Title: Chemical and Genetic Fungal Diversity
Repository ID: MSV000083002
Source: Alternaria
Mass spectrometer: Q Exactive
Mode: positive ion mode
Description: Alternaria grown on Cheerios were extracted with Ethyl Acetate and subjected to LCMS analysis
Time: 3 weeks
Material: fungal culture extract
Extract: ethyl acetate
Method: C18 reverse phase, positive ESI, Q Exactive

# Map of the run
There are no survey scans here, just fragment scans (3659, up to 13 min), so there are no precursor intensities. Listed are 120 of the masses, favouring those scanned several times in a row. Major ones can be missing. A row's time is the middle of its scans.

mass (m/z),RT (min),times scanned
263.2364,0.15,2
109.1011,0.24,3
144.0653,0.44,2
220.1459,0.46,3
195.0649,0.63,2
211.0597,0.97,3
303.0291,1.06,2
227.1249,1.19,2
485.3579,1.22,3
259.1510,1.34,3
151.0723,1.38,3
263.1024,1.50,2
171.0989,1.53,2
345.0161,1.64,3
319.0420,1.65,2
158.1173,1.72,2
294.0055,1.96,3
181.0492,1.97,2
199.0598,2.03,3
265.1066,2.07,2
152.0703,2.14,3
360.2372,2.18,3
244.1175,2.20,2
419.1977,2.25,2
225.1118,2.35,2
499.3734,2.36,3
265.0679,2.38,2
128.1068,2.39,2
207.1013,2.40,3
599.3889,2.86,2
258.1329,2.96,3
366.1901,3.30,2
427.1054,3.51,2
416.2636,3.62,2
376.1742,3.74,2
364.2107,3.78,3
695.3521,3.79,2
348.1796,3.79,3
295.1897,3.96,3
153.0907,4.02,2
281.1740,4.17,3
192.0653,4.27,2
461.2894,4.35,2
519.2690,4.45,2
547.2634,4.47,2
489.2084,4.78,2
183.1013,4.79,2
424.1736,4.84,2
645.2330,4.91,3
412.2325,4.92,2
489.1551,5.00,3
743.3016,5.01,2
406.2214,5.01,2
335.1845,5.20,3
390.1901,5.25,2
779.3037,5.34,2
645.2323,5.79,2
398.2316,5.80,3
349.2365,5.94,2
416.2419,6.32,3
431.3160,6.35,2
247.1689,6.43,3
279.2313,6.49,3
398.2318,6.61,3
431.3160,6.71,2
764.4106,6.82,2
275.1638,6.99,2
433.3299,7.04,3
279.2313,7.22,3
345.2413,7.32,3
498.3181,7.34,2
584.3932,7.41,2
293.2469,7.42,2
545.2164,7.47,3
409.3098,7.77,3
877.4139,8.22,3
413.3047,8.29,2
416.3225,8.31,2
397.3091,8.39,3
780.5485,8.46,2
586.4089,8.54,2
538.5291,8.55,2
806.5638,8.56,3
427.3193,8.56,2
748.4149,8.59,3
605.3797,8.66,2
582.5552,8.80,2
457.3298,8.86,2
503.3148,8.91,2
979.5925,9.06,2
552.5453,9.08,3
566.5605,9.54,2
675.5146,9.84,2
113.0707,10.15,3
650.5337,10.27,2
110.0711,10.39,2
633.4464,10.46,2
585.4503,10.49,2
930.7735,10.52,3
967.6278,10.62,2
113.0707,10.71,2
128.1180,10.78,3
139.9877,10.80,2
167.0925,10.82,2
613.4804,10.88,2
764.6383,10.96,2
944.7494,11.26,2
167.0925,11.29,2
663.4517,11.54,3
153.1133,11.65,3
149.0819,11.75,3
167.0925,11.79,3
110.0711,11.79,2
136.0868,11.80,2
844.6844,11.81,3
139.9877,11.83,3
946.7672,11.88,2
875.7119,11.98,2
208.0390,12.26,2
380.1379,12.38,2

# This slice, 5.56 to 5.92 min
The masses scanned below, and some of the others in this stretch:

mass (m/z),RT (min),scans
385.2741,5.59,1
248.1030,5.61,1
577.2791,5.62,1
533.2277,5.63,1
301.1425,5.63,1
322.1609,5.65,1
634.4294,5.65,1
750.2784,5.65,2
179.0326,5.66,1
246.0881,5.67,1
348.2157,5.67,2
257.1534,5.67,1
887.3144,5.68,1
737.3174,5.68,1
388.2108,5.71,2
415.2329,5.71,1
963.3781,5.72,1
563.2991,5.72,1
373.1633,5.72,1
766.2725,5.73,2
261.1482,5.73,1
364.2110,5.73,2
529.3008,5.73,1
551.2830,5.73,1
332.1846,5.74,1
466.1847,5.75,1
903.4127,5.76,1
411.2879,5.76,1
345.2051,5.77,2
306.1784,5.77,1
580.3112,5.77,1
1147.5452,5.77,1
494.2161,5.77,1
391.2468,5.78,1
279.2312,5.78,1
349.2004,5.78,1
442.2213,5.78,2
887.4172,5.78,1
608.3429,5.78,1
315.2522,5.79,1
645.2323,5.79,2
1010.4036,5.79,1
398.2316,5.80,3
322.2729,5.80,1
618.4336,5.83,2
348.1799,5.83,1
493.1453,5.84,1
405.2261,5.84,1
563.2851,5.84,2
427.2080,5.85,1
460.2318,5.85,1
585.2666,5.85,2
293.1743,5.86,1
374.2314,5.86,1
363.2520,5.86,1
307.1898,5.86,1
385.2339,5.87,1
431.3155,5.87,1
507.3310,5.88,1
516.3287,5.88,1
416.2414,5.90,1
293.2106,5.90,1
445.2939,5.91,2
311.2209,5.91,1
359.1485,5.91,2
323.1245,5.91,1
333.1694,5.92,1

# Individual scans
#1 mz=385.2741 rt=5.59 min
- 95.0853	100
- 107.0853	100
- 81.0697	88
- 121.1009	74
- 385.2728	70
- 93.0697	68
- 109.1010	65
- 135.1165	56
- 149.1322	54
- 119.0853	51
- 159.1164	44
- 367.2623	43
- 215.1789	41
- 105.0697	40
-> Ion formula probably C25H37O3+. This scan alone may not settle the call. Estimated probability 0.73.
Peaks:
  m/z 81.0697 C6H9+
  m/z 93.0697 C7H9+
  m/z 95.0853 C7H11+
  m/z 105.0697 C8H9+
  m/z 107.0853 C8H11+
  m/z 109.1010 C8H13+
  m/z 119.0853 C9H11+
  m/z 121.1009 C9H13+
  m/z 135.1165 C10H15+
  m/z 149.1322 C11H17+
  m/z 159.1164 C12H15+
  m/z 215.1789 C16H23+
  m/z 367.2623 C25H35O2+ (H2O lost)
  m/z 385.2728 precursor

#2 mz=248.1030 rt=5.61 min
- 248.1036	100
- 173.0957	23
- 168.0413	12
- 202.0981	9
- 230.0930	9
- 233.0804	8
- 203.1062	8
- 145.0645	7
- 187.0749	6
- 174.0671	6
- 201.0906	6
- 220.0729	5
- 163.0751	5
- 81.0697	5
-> Losses from the precursor: H2O to 230.0930, C2H4 to 220.0729, CH2O2 to 202.0981. Fragments with one fitting formula: 81.0697 C6H9+. No confident formula. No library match.

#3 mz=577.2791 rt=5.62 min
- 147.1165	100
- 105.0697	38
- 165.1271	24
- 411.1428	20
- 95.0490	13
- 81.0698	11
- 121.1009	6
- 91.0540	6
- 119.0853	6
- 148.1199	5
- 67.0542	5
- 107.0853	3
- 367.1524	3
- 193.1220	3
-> Ion formula probably C34H41O8+. Estimated probability 0.51.
Peaks:
  m/z 67.0542 C5H7+
  m/z 81.0698 C6H9+
  m/z 91.0540 C7H7+
  m/z 95.0490 C6H7O+
  m/z 105.0697 C8H9+
  m/z 119.0853 C9H11+
  m/z 121.1009 C9H13+
  m/z 147.1165 C11H15+
  m/z 165.1271 C11H17O+
  m/z 411.1428 C23H23O7+

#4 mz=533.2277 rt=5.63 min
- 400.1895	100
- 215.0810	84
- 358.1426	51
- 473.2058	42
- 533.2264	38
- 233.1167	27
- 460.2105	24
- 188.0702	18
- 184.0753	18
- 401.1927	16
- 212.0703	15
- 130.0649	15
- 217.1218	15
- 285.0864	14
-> Losses from the precursor: C2H4O2 to 473.2058. Fragments with one fitting formula: 130.0649 C9H8N+. Tentative formulas, best first: C30H33N2O7+, score 0.13. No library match.

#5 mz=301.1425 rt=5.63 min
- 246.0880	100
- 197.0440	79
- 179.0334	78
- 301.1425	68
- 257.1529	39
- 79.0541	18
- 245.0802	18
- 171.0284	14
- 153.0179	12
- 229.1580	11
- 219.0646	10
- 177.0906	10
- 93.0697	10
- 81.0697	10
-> Ion formula probably C18H21O4+. Estimated probability 0.78.
Peaks:
  m/z 79.0541 C6H7+
  m/z 81.0697 C6H9+
  m/z 93.0697 C7H9+
  m/z 153.0179 C7H5O4+
  m/z 177.0906 C11H13O2+
  m/z 179.0334 C9H7O4+
  m/z 219.0646 C12H11O4+ (C6H10 lost)
  m/z 229.1580 C16H21O+ (C2O3 lost)
  m/z 245.0802 C14H13O4+ (C4H8 lost)
  m/z 246.0880 C14H14O4+•
  m/z 257.1529 C17H21O2+ (CO2 lost)
  m/z 301.1425 precursor

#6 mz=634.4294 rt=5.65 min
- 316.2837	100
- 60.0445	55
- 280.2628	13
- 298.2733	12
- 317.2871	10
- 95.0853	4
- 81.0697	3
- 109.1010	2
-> Tentative formulas, best first: C36H60NO8+, score 0.79. Assuming C36H60NO8+: assigned product ions: 316.2837 C18H38NO3+, 298.2733 C18H36NO2+, 280.2628 C18H34NO+, 60.0445 C2H6NO+. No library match.

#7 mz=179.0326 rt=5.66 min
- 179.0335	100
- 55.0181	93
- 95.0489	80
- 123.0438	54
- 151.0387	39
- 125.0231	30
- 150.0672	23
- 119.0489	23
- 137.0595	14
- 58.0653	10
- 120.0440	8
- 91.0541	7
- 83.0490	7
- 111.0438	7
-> C9H7O4+; most likely C9H6O4 as [M+H]+. No structure assigned. Estimated probability 0.74.
Peaks:
  m/z 55.0181 C3H3O+
  m/z 91.0541 C7H7+ (C2O4 lost)
  m/z 95.0489 C6H7O+ (C3O3 lost)
  m/z 123.0438 C7H7O2+ (C2O2 lost)
  m/z 125.0231 C6H5O3+ (C3H2O lost)
  m/z 151.0387 C8H7O3+ (CO lost)
  m/z 179.0335 precursor

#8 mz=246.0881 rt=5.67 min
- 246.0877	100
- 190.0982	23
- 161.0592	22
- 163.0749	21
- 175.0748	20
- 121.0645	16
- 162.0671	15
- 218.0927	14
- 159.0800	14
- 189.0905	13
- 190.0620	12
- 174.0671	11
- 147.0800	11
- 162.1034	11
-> Reads as calcium adduct ion (CaC8H18N2O4+). Estimated probability 0.54.

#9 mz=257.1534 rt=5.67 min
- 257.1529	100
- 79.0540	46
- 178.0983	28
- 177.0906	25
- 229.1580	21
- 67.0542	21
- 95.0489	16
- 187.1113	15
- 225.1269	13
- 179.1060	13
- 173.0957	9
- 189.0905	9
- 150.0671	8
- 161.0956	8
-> Ion formula C17H21O2+; adduct and structure open. Estimated probability 0.93.
Peaks:
  m/z 67.0542 C5H7+
  m/z 79.0540 C6H7+
  m/z 95.0489 C6H7O+
  m/z 150.0671 C9H10O2+•
  m/z 161.0956 C11H13O+ (C6H8O lost)
  m/z 173.0957 C12H13O+ (C5H8O lost)
  m/z 177.0906 C11H13O2+ (C6H8 lost)
  m/z 178.0983 C11H14O2+•
  m/z 179.1060 C11H15O2+ (C6H6 lost)
  m/z 187.1113 C13H15O+ (C4H6O lost)
  m/z 189.0905 C12H13O2+ (C5H8 lost)
  m/z 225.1269 C16H17O+ (CH4O lost)
  m/z 229.1580 C16H21O+ (CO lost)
  m/z 257.1529 precursor

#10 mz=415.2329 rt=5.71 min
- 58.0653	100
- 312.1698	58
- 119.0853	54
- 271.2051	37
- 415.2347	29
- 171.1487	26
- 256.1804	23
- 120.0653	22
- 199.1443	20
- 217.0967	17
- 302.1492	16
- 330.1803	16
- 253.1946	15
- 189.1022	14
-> [M+H]+ of C22H30N4O4; a weak lead is Tentoxin, CC(C)CC1NC(=O)C(C)N(C)C(=O)CNC(=O)C(=Cc2ccccc2)N(C)C1=O or something close to it. This scan alone may not settle the call. Estimated probability 0.67.
Peaks:
  m/z 58.0653 C3H8N+
  m/z 119.0853 C9H11+
  m/z 120.0653 C4H10NO3+
  m/z 171.1487 C9H19N2O+
  m/z 189.1022 C11H13N2O+
  m/z 199.1443 C10H19N2O2+
  m/z 217.0967 C12H13N2O2+
  m/z 253.1946 C19H25+
  m/z 256.1804 C16H22N3+
  m/z 271.2051 C19H27O+
  m/z 302.1492 C16H20N3O3+
  m/z 312.1698 C18H22N3O2+
  m/z 330.1803 C18H24N3O3+ (C4H7NO lost)
  m/z 415.2347 precursor

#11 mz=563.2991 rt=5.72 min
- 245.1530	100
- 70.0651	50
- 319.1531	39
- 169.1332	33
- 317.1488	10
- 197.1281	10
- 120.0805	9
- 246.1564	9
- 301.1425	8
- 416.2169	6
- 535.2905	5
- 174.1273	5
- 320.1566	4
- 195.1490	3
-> Fragments with one fitting formula: 169.1332 C9H17N2O+, 120.0805 C8H10N+, 70.0651 C4H8N+. No confident formula. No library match.

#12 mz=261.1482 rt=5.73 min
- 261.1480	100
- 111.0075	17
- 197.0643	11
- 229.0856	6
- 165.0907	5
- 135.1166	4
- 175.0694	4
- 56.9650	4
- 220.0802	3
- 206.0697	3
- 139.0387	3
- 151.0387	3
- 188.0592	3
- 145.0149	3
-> Ion formula probably C16H21O3+. Estimated probability 0.84.
Possible structures for C16H20O3 [M+H]+ (probability):
  methyl 5-(1-adamantyl)furan-2-carboxylate, COC(=O)c1ccc(C23CC4CC(CC(C4)C2)C3)o1 (7%)
  C=C(C)C1CCC(C)=CC1c1c(O)cc(O)cc1O (5%)
  methyl 5-(1-adamantyl)furan-3-carboxylate, COC(=O)c1coc(C23CC4CC(CC(C4)C2)C3)c1 (4%)
  none of these (84%)
Peaks:
  m/z 111.0075 C5H3O3+
  m/z 135.1166 C10H15+
  m/z 139.0387 C7H7O3+
  m/z 151.0387 C8H7O3+
  m/z 165.0907 C10H13O2+ (C6H8O lost)
  m/z 261.1480 precursor

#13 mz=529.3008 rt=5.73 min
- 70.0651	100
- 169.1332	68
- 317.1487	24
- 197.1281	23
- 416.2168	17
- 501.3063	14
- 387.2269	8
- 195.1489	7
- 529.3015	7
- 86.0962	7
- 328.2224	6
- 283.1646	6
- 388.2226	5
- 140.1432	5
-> C28H41N4O6+; most likely C28H40N4O6 as [M+H]+. No structure assigned. Estimated probability 0.81.
Possible structures for C28H40N4O6 [M+H]+ (probability):
  CC(C)CC1NC(=O)C(C)OC(=O)C(Cc2ccccc2)NC(=O)C(C(C)C)NC(=O)C2CCCN2C1=O (in silico) (11%)
  CC(C)CC1NC(=O)C(C(C)C)NC(=O)C(Cc2ccccc2)NC(=O)C2CCCN2C(=O)C(C)OC1=O (in silico) (3%)
  none of these (86%)
Peaks:
  m/z 70.0651 C4H8N+
  m/z 86.0962 C5H12N+
  m/z 140.1432 C9H18N+
  m/z 169.1332 C9H17N2O+
  m/z 195.1489 C11H19N2O+
  m/z 197.1281 C10H17N2O2+
  m/z 283.1646 C14H23N2O4+
  m/z 317.1487 C17H21N2O4+
  m/z 328.2224 C16H30N3O4+
  m/z 387.2269 C22H31N2O4+
  m/z 388.2226 C21H30N3O4+
  m/z 416.2168 C22H30N3O5+
  m/z 501.3063 C27H41N4O5+ (CO lost)
  m/z 529.3015 precursor

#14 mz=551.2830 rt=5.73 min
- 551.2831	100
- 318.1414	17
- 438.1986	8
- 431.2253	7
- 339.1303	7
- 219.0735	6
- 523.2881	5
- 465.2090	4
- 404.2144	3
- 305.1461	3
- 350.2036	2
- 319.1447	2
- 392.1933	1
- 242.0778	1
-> Appears at about the same time as scan 13, and together they fit one molecule, C28H40N4O6, as [M+H]+ there and [M+Na]+ here. From this scan alone: Ion formula probably C27H44NaO10+. This scan alone may not settle the call.

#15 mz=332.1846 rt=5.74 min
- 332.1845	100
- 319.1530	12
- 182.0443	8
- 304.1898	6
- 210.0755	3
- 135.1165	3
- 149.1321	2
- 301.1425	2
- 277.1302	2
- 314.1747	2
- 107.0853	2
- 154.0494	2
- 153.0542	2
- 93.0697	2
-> Ion formula C19H26NO4+; adduct and structure open. This scan alone may not settle the call. Estimated probability 0.90.
Peaks:
  m/z 93.0697 C7H9+
  m/z 107.0853 C8H11+
  m/z 135.1165 C10H15+
  m/z 149.1321 C11H17+
  m/z 153.0542 C8H9O3+
  m/z 154.0494 C7H8NO3+
  m/z 182.0443 C8H8NO4+
  m/z 210.0755 C10H12NO4+
  m/z 277.1302 C15H19NO4+•
  m/z 301.1425 C18H21O4+ (CH5N lost)
  m/z 304.1898 C18H26NO3+ (CO lost)
  m/z 314.1747 C19H24NO3+ (H2O lost)
  m/z 332.1845 precursor

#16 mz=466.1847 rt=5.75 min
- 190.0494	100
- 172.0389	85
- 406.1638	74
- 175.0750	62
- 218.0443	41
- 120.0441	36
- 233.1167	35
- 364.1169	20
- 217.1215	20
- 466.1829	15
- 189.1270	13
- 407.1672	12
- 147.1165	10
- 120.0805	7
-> C26H28NO7+; most likely C26H27NO7 as [M+H]+. No structure assigned. Estimated probability 0.80.
Peaks:
  m/z 120.0441 C7H6NO+
  m/z 120.0805 C8H10N+
  m/z 147.1165 C11H15+
  m/z 172.0389 C10H6NO2+
  m/z 175.0750 C11H11O2+
  m/z 189.1270 C13H17O+
  m/z 190.0494 C10H8NO3+
  m/z 217.1215 C14H17O2+
  m/z 218.0443 C11H8NO4+
  m/z 233.1167 C14H17O3+
  m/z 364.1169 C21H18NO5+
  m/z 406.1638 C24H24NO5+ (C2H4O2 lost)
  m/z 466.1829 precursor

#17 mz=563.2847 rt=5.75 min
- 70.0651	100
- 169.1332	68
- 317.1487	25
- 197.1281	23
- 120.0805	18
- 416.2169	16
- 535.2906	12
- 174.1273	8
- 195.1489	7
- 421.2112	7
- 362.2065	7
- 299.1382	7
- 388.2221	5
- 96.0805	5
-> Ion formula probably C31H39N4O6+. This ion alone may not settle the call. Estimated probability 0.57.
Peaks:
  m/z 70.0651 C4H8N+
  m/z 96.0805 C6H10N+
  m/z 120.0805 C8H10N+
  m/z 169.1332 C9H17N2O+
  m/z 174.1273 C12H16N+
  m/z 195.1489 C11H19N2O+
  m/z 197.1281 C10H17N2O2+
  m/z 299.1382 C17H19N2O3+
  m/z 317.1487 C17H21N2O4+
  m/z 362.2065 C19H28N3O4+
  m/z 388.2221 C21H30N3O4+
  m/z 416.2169 C22H30N3O5+
  m/z 421.2112 C25H29N2O4+
  m/z 535.2906 C30H39N4O5+ (CO lost)

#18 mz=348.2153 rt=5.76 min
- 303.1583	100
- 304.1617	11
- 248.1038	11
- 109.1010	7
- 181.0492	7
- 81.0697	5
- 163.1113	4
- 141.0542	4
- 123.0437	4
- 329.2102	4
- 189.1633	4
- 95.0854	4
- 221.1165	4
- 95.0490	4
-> Ion formula probably C20H30NO4+. Estimated probability 0.59.
Peaks:
  m/z 81.0697 C6H9+
  m/z 109.1010 C8H13+
  m/z 123.0437 C7H7O2+
  m/z 141.0542 C7H9O3+
  m/z 163.1113 C11H15O+
  m/z 181.0492 C9H9O4+
  m/z 248.1038 C14H16O4+•
  m/z 303.1583 C18H23O4+ (C2H7N lost)

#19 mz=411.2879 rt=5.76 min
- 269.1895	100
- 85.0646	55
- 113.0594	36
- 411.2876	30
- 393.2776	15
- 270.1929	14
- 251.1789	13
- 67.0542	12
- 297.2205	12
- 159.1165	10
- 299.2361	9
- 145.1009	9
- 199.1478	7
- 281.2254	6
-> Ion formula C27H39O3+; adduct and structure open. Estimated probability 1.00.
Peaks:
  m/z 67.0542 C5H7+
  m/z 85.0646 C5H9O+
  m/z 113.0594 C6H9O2+
  m/z 145.1009 C11H13+
  m/z 159.1165 C12H15+
  m/z 199.1478 C15H19+
  m/z 251.1789 C19H23+
  m/z 269.1895 C19H25O+
  m/z 281.2254 C21H29+
  m/z 297.2205 C21H29O+
  m/z 299.2361 C21H31O+
  m/z 393.2776 C27H37O2+ (H2O lost)
  m/z 411.2876 precursor

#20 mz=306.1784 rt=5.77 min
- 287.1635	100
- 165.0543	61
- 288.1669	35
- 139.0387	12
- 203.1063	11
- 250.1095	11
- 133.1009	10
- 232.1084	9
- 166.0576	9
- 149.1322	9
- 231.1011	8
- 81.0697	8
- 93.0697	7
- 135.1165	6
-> Fragments with one fitting formula: 149.1322 C11H17+, 139.0387 C7H7O3+, 135.1165 C10H15+, 93.0697 C7H9+, 81.0697 C6H9+. No confident formula. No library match.

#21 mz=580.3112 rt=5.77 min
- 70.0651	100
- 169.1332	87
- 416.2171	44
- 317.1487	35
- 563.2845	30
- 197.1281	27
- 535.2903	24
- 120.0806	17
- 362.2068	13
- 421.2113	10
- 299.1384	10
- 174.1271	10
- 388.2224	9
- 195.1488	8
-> C31H42N5O6+; most likely C31H38N4O6 as [M+NH4]+. No structure assigned. Estimated probability 1.00.
Possible structures for C31H38N4O6 [M+NH4]+ (probability):
  CC1NC(=O)C(Cc2ccccc2)OC(=O)C(Cc2ccccc2)NC(=O)C(C(C)C)NC(=O)C2CCCN2C1=O (in silico) (16%)
  none of these (84%)
Peaks:
  m/z 70.0651 C4H8N+
  m/z 120.0806 C8H10N+
  m/z 169.1332 C9H17N2O+
  m/z 174.1271 C12H16N+
  m/z 195.1488 C11H19N2O+
  m/z 197.1281 C10H17N2O2+
  m/z 299.1384 C17H19N2O3+
  m/z 317.1487 C17H21N2O4+
  m/z 362.2068 C19H28N3O4+
  m/z 388.2224 C21H30N3O4+
  m/z 416.2171 C22H30N3O5+
  m/z 421.2113 C25H29N2O4+
  m/z 535.2903 C30H39N4O5+ (CH3NO lost)
  m/z 563.2845 C31H39N4O6+ (NH3 lost)

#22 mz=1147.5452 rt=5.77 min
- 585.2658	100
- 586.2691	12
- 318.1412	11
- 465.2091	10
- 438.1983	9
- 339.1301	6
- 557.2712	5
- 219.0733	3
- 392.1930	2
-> Comes out with scan 21, and together they fit one molecule, C31H38N4O6, as [M+NH4]+ there and [2M+Na]+ here. The ion is then C62H76N8NaO12+.

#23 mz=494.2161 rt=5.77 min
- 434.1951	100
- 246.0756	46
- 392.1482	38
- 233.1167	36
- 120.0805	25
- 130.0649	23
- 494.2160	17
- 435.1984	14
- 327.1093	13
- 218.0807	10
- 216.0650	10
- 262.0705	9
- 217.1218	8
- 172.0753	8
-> Ion formula C28H32NO7+; adduct and structure open. Estimated probability 0.97.
Peaks:
  m/z 120.0805 C8H10N+
  m/z 130.0649 C9H8N+
  m/z 172.0753 C11H10NO+
  m/z 216.0650 C12H10NO3+
  m/z 217.1218 C14H17O2+
  m/z 218.0807 C12H12NO3+
  m/z 233.1167 C14H17O3+
  m/z 246.0756 C13H12NO4+
  m/z 262.0705 C13H12NO5+
  m/z 327.1093 C18H17NO5+•
  m/z 392.1482 C23H22NO5+
  m/z 434.1951 C26H28NO5+ (C2H4O2 lost)
  m/z 494.2160 precursor

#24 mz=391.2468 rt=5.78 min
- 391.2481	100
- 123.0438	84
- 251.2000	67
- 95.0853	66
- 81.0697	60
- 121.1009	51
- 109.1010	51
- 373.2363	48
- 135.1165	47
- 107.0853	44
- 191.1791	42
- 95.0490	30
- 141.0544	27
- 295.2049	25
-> Ion formula C23H35O5+; adduct and structure open. Estimated probability 1.00.
Peaks:
  m/z 81.0697 C6H9+
  m/z 95.0490 C6H7O+
  m/z 95.0853 C7H11+
  m/z 107.0853 C8H11+
  m/z 109.1010 C8H13+
  m/z 121.1009 C9H13+
  m/z 123.0438 C7H7O2+
  m/z 135.1165 C10H15+
  m/z 141.0544 C7H9O3+
  m/z 191.1791 C14H23+
  m/z 251.2000 C16H27O2+
  m/z 295.2049 C21H27O+
  m/z 373.2363 C23H33O4+ (H2O lost)
  m/z 391.2481 precursor

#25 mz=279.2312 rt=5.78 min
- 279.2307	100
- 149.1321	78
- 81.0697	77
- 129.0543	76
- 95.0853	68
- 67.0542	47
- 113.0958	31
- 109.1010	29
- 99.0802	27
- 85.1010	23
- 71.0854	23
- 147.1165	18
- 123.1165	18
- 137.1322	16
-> Ion formula C18H31O2+; adduct and structure open. Estimated probability 1.00.
Peaks:
  m/z 67.0542 C5H7+
  m/z 71.0854 C5H11+
  m/z 81.0697 C6H9+
  m/z 85.1010 C6H13+
  m/z 95.0853 C7H11+
  m/z 99.0802 C6H11O+
  m/z 109.1010 C8H13+
  m/z 113.0958 C7H13O+
  m/z 123.1165 C9H15+
  m/z 137.1322 C10H17+
  m/z 147.1165 C11H15+
  m/z 149.1321 C11H17+
  m/z 279.2307 precursor

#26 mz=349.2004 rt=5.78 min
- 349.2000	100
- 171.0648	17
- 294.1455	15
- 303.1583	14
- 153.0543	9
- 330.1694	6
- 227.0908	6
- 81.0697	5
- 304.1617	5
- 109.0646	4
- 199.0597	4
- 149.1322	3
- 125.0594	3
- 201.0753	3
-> C20H29O5+; most likely C20H28O5 as [M+H]+. No structure assigned. Estimated probability 0.82.
Peaks:
  m/z 81.0697 C6H9+
  m/z 109.0646 C7H9O+
  m/z 125.0594 C7H9O2+
  m/z 149.1322 C11H17+
  m/z 153.0543 C8H9O3+
  m/z 171.0648 C8H11O4+
  m/z 199.0597 C9H11O5+
  m/z 201.0753 C9H13O5+
  m/z 227.0908 C11H15O5+
  m/z 294.1455 C16H22O5+•
  m/z 303.1583 C18H23O4+ (C2H6O lost)
  m/z 349.2000 precursor

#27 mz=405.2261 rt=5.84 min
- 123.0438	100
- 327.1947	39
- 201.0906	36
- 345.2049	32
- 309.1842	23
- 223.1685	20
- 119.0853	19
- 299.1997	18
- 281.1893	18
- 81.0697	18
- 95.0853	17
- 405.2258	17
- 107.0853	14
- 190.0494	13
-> Ion formula C23H33O6+; adduct and structure open. Estimated probability 1.00. Likely class: Prenol lipids.
Peaks:
  m/z 81.0697 C6H9+
  m/z 95.0853 C7H11+
  m/z 107.0853 C8H11+
  m/z 119.0853 C9H11+
  m/z 123.0438 C7H7O2+
  m/z 201.0906 C13H13O2+
  m/z 223.1685 C14H23O2+
  m/z 281.1893 C20H25O+
  m/z 299.1997 C20H27O2+
  m/z 309.1842 C21H25O2+
  m/z 327.1947 C21H27O3+ (C2H6O3 lost)
  m/z 345.2049 C21H29O4+ (C2H4O2 lost)
  m/z 405.2258 precursor

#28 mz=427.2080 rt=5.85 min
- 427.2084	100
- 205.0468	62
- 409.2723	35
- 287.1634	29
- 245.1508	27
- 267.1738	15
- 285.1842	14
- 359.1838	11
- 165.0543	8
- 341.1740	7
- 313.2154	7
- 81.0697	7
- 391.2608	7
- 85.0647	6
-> C23H32NaO6+; most likely C23H32O6 as [M+Na]+. No structure assigned. Estimated probability 0.92.
Peaks:
  m/z 81.0697 C6H9+
  m/z 85.0647 C5H9O+
  m/z 165.0543 C9H9O3+
  m/z 205.0468 C9H10NaO4+
  m/z 245.1508 C14H22NaO2+
  m/z 267.1738 C19H23O+
  m/z 285.1842 C19H25O2+
  m/z 287.1634 C18H23O3+
  m/z 313.2154 C21H29O2+
  m/z 341.1740 C21H25O4+
  m/z 359.1838 C21H27O5+ (C2H5NaO lost)
  m/z 427.2084 precursor

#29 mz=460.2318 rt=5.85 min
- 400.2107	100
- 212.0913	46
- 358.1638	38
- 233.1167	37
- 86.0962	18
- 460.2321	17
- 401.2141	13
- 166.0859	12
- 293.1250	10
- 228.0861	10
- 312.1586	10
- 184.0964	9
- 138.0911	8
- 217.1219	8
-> C25H34NO7+; most likely C25H33NO7 as [M+H]+. No structure assigned. Estimated probability 0.80.
Peaks:
  m/z 86.0962 C5H12N+
  m/z 138.0911 C8H12NO+
  m/z 166.0859 C9H12NO2+
  m/z 184.0964 C9H14NO3+
  m/z 212.0913 C10H14NO4+
  m/z 217.1219 C14H17O2+
  m/z 228.0861 C10H14NO5+
  m/z 233.1167 C14H17O3+
  m/z 293.1250 C15H19NO5+•
  m/z 312.1586 C19H22NO3+
  m/z 358.1638 C20H24NO5+
  m/z 400.2107 C23H30NO5+ (C2H4O2 lost)
  m/z 460.2321 precursor

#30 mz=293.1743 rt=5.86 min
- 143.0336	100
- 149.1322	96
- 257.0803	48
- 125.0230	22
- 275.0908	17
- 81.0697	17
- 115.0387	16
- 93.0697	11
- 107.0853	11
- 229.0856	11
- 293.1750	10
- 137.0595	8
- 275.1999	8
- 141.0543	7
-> Ion formula C17H25O4+; adduct and structure open. Estimated probability 0.98.
Peaks:
  m/z 81.0697 C6H9+
  m/z 93.0697 C7H9+
  m/z 107.0853 C8H11+
  m/z 115.0387 C5H7O3+
  m/z 125.0230 C6H5O3+
  m/z 137.0595 C8H9O2+
  m/z 141.0543 C7H9O3+
  m/z 143.0336 C6H7O4+
  m/z 149.1322 C11H17+
  m/z 293.1750 precursor

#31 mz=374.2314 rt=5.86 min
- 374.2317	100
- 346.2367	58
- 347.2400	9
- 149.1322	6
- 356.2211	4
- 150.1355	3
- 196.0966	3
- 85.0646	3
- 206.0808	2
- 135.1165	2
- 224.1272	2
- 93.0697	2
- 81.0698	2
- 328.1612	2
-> C22H32NO4+; most likely C22H31NO4 as [M+H]+. No structure assigned. Estimated probability 0.95.
Peaks:
  m/z 85.0646 C5H9O+
  m/z 149.1322 C11H17+
  m/z 196.0966 C10H14NO3+
  m/z 346.2367 C21H32NO3+ (CO lost)
  m/z 356.2211 C22H30NO3+ (H2O lost)
  m/z 374.2317 precursor

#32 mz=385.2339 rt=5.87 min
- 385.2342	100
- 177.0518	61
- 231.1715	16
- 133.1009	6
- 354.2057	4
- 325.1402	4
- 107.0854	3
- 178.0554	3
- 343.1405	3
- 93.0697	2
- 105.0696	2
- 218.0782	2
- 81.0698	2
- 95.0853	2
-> C22H34NaO4+; most likely C22H34O4 as [M+Na]+. No structure assigned. Estimated probability 0.95.
Peaks:
  m/z 107.0854 C8H11+
  m/z 177.0518 C8H10NaO3+
  m/z 231.1715 C14H24NaO+
  m/z 385.2342 precursor

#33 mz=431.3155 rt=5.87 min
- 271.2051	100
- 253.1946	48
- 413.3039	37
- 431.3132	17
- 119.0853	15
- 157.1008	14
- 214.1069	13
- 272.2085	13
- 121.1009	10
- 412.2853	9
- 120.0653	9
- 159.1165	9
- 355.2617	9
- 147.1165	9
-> C27H43O4+; most likely C27H42O4 as [M+H]+. No structure assigned. Estimated probability 0.98. Likely class: Steroids and steroid derivatives.
Peaks:
  m/z 119.0853 C9H11+
  m/z 121.1009 C9H13+
  m/z 147.1165 C11H15+
  m/z 157.1008 C12H13+
  m/z 159.1165 C12H15+
  m/z 253.1946 C19H25+
  m/z 271.2051 C19H27O+
  m/z 355.2617 C24H35O2+ (C3H8O2 lost)
  m/z 413.3039 C27H41O3+ (H2O lost)
  m/z 431.3132 precursor

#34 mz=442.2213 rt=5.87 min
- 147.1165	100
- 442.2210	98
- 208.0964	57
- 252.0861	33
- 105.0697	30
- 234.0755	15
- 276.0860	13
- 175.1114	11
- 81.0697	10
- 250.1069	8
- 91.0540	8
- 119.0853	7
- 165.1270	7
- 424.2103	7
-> Ion formula C25H32NO6+; adduct and structure open. Estimated probability 0.99.
Peaks:
  m/z 81.0697 C6H9+
  m/z 91.0540 C7H7+
  m/z 105.0697 C8H9+
  m/z 119.0853 C9H11+
  m/z 147.1165 C11H15+
  m/z 165.1270 C11H17O+
  m/z 175.1114 C12H15O+
  m/z 208.0964 C11H14NO3+
  m/z 234.0755 C12H12NO4+
  m/z 250.1069 C13H16NO4+
  m/z 252.0861 C12H14NO5+
  m/z 276.0860 C14H14NO5+
  m/z 424.2103 C25H30NO5+ (H2O lost)
  m/z 442.2210 precursor

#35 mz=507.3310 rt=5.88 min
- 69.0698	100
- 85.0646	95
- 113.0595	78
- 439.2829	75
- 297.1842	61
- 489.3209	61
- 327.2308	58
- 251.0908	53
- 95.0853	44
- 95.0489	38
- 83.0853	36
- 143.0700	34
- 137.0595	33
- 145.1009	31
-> Ion formula C29H47O7+; adduct and structure open. Estimated probability 0.94.
Peaks:
  m/z 69.0698 C5H9+
  m/z 83.0853 C6H11+
  m/z 85.0646 C5H9O+
  m/z 95.0489 C6H7O+
  m/z 95.0853 C7H11+
  m/z 113.0595 C6H9O2+
  m/z 137.0595 C8H9O2+
  m/z 143.0700 C7H11O3+
  m/z 145.1009 C11H13+
  m/z 251.0908 C13H15O5+
  m/z 327.2308 C22H31O2+
  m/z 439.2829 C28H39O4+
  m/z 489.3209 C29H45O6+ (H2O lost)

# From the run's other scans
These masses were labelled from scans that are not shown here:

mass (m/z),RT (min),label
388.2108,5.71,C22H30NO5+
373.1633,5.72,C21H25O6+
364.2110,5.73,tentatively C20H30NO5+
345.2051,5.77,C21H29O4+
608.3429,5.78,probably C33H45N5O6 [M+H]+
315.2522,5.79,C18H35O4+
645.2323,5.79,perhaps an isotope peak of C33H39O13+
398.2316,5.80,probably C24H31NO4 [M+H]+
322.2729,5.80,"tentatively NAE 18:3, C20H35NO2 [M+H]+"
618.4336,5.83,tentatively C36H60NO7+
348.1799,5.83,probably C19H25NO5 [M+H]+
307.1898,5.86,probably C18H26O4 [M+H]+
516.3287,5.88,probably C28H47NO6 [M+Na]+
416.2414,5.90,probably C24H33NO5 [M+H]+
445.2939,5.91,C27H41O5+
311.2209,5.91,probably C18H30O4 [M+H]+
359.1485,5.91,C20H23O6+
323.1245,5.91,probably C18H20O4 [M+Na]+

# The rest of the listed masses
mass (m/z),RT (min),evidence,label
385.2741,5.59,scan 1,tentatively C25H37O3+
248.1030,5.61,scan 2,unknown
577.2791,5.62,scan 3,tentatively C34H41O8+
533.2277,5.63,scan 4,unknown
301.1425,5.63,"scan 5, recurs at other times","tentatively C18H21O4+ (perhaps background, or a peak's tail)"
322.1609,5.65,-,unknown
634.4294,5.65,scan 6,unknown
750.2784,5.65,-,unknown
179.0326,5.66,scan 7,probably C9H6O4 [M+H]+
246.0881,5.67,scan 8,probably a calcium adduct ion
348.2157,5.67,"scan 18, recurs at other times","tentatively C20H30NO4+ (perhaps background, or a peak's tail)"
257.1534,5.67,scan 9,C17H21O2+
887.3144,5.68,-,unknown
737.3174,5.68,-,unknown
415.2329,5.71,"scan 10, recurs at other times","tentatively Tentoxin or an isomer, C22H30N4O4 [M+H]+ (perhaps background, or a peak's tail)"
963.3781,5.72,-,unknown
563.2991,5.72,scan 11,unknown
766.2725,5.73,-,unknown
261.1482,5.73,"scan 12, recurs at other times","tentatively C16H21O3+ (perhaps background, or a peak's tail)"
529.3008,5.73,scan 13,probably C28H40N4O6 [M+H]+
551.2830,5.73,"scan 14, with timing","tentatively C27H44NaO10+, though it may just be [M+Na]+ of the molecule that gives 529.3008 (C28H40N4O6)"
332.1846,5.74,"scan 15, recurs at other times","probably C19H26NO4+ (perhaps background, or a peak's tail)"
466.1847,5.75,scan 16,probably C26H27NO7 [M+H]+
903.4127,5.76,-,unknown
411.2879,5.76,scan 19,C27H39O3+
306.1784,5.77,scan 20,unknown
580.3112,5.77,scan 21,probably C31H38N4O6 [M+NH4]+
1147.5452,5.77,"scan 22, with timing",probably [2M+Na]+ of the molecule that gives 580.3112 (C31H38N4O6)
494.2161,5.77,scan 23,C28H32NO7+
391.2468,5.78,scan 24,C23H35O5+
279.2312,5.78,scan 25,C18H31O2+
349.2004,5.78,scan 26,probably C20H28O5 [M+H]+
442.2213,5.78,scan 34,C25H32NO6+
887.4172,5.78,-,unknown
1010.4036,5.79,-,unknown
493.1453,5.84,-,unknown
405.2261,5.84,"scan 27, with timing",probably [M+H]+ of the molecule that gives 427.2080 (C23H32O6)
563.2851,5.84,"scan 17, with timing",probably [M+H]+ of the molecule that gives 580.3112 (C31H38N4O6)
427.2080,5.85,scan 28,probably C23H32O6 [M+Na]+
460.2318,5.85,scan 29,probably C25H33NO7 [M+H]+
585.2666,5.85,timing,probably [M+Na]+ of the molecule that gives 580.3112 (C31H38N4O6)
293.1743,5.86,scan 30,C17H25O4+
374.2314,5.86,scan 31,probably C22H31NO4 [M+H]+
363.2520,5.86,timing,probably [M+H]+ of the molecule that gives 385.2339 (C22H34O4)
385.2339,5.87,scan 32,probably C22H34O4 [M+Na]+
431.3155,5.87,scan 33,probably C27H42O4 [M+H]+
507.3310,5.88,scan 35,C29H47O7+
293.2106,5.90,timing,probably [M+H-H2O]+ of the molecule that gives 311.2209 (C18H30O4)
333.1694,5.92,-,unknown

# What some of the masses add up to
- At 5.77 min, 4 masses probably come from one molecule, C31H38N4O6: 580.3112 [M+NH4]+, 563.2851 [M+H]+, 585.2666 [M+Na]+ and 1147.5452 [2M+Na]+.
- At 5.85 min, 2 masses probably come from one molecule, C23H32O6: 427.2080 [M+Na]+ and 405.2261 [M+H]+.
- At 5.87 min, 2 masses probably come from one molecule, C22H34O4: 385.2339 [M+Na]+ and 363.2520 [M+H]+.
- At 5.91 min, 2 masses probably come from one molecule, C18H30O4: 311.2209 [M+H]+ and 293.2106 [M+H-H2O]+.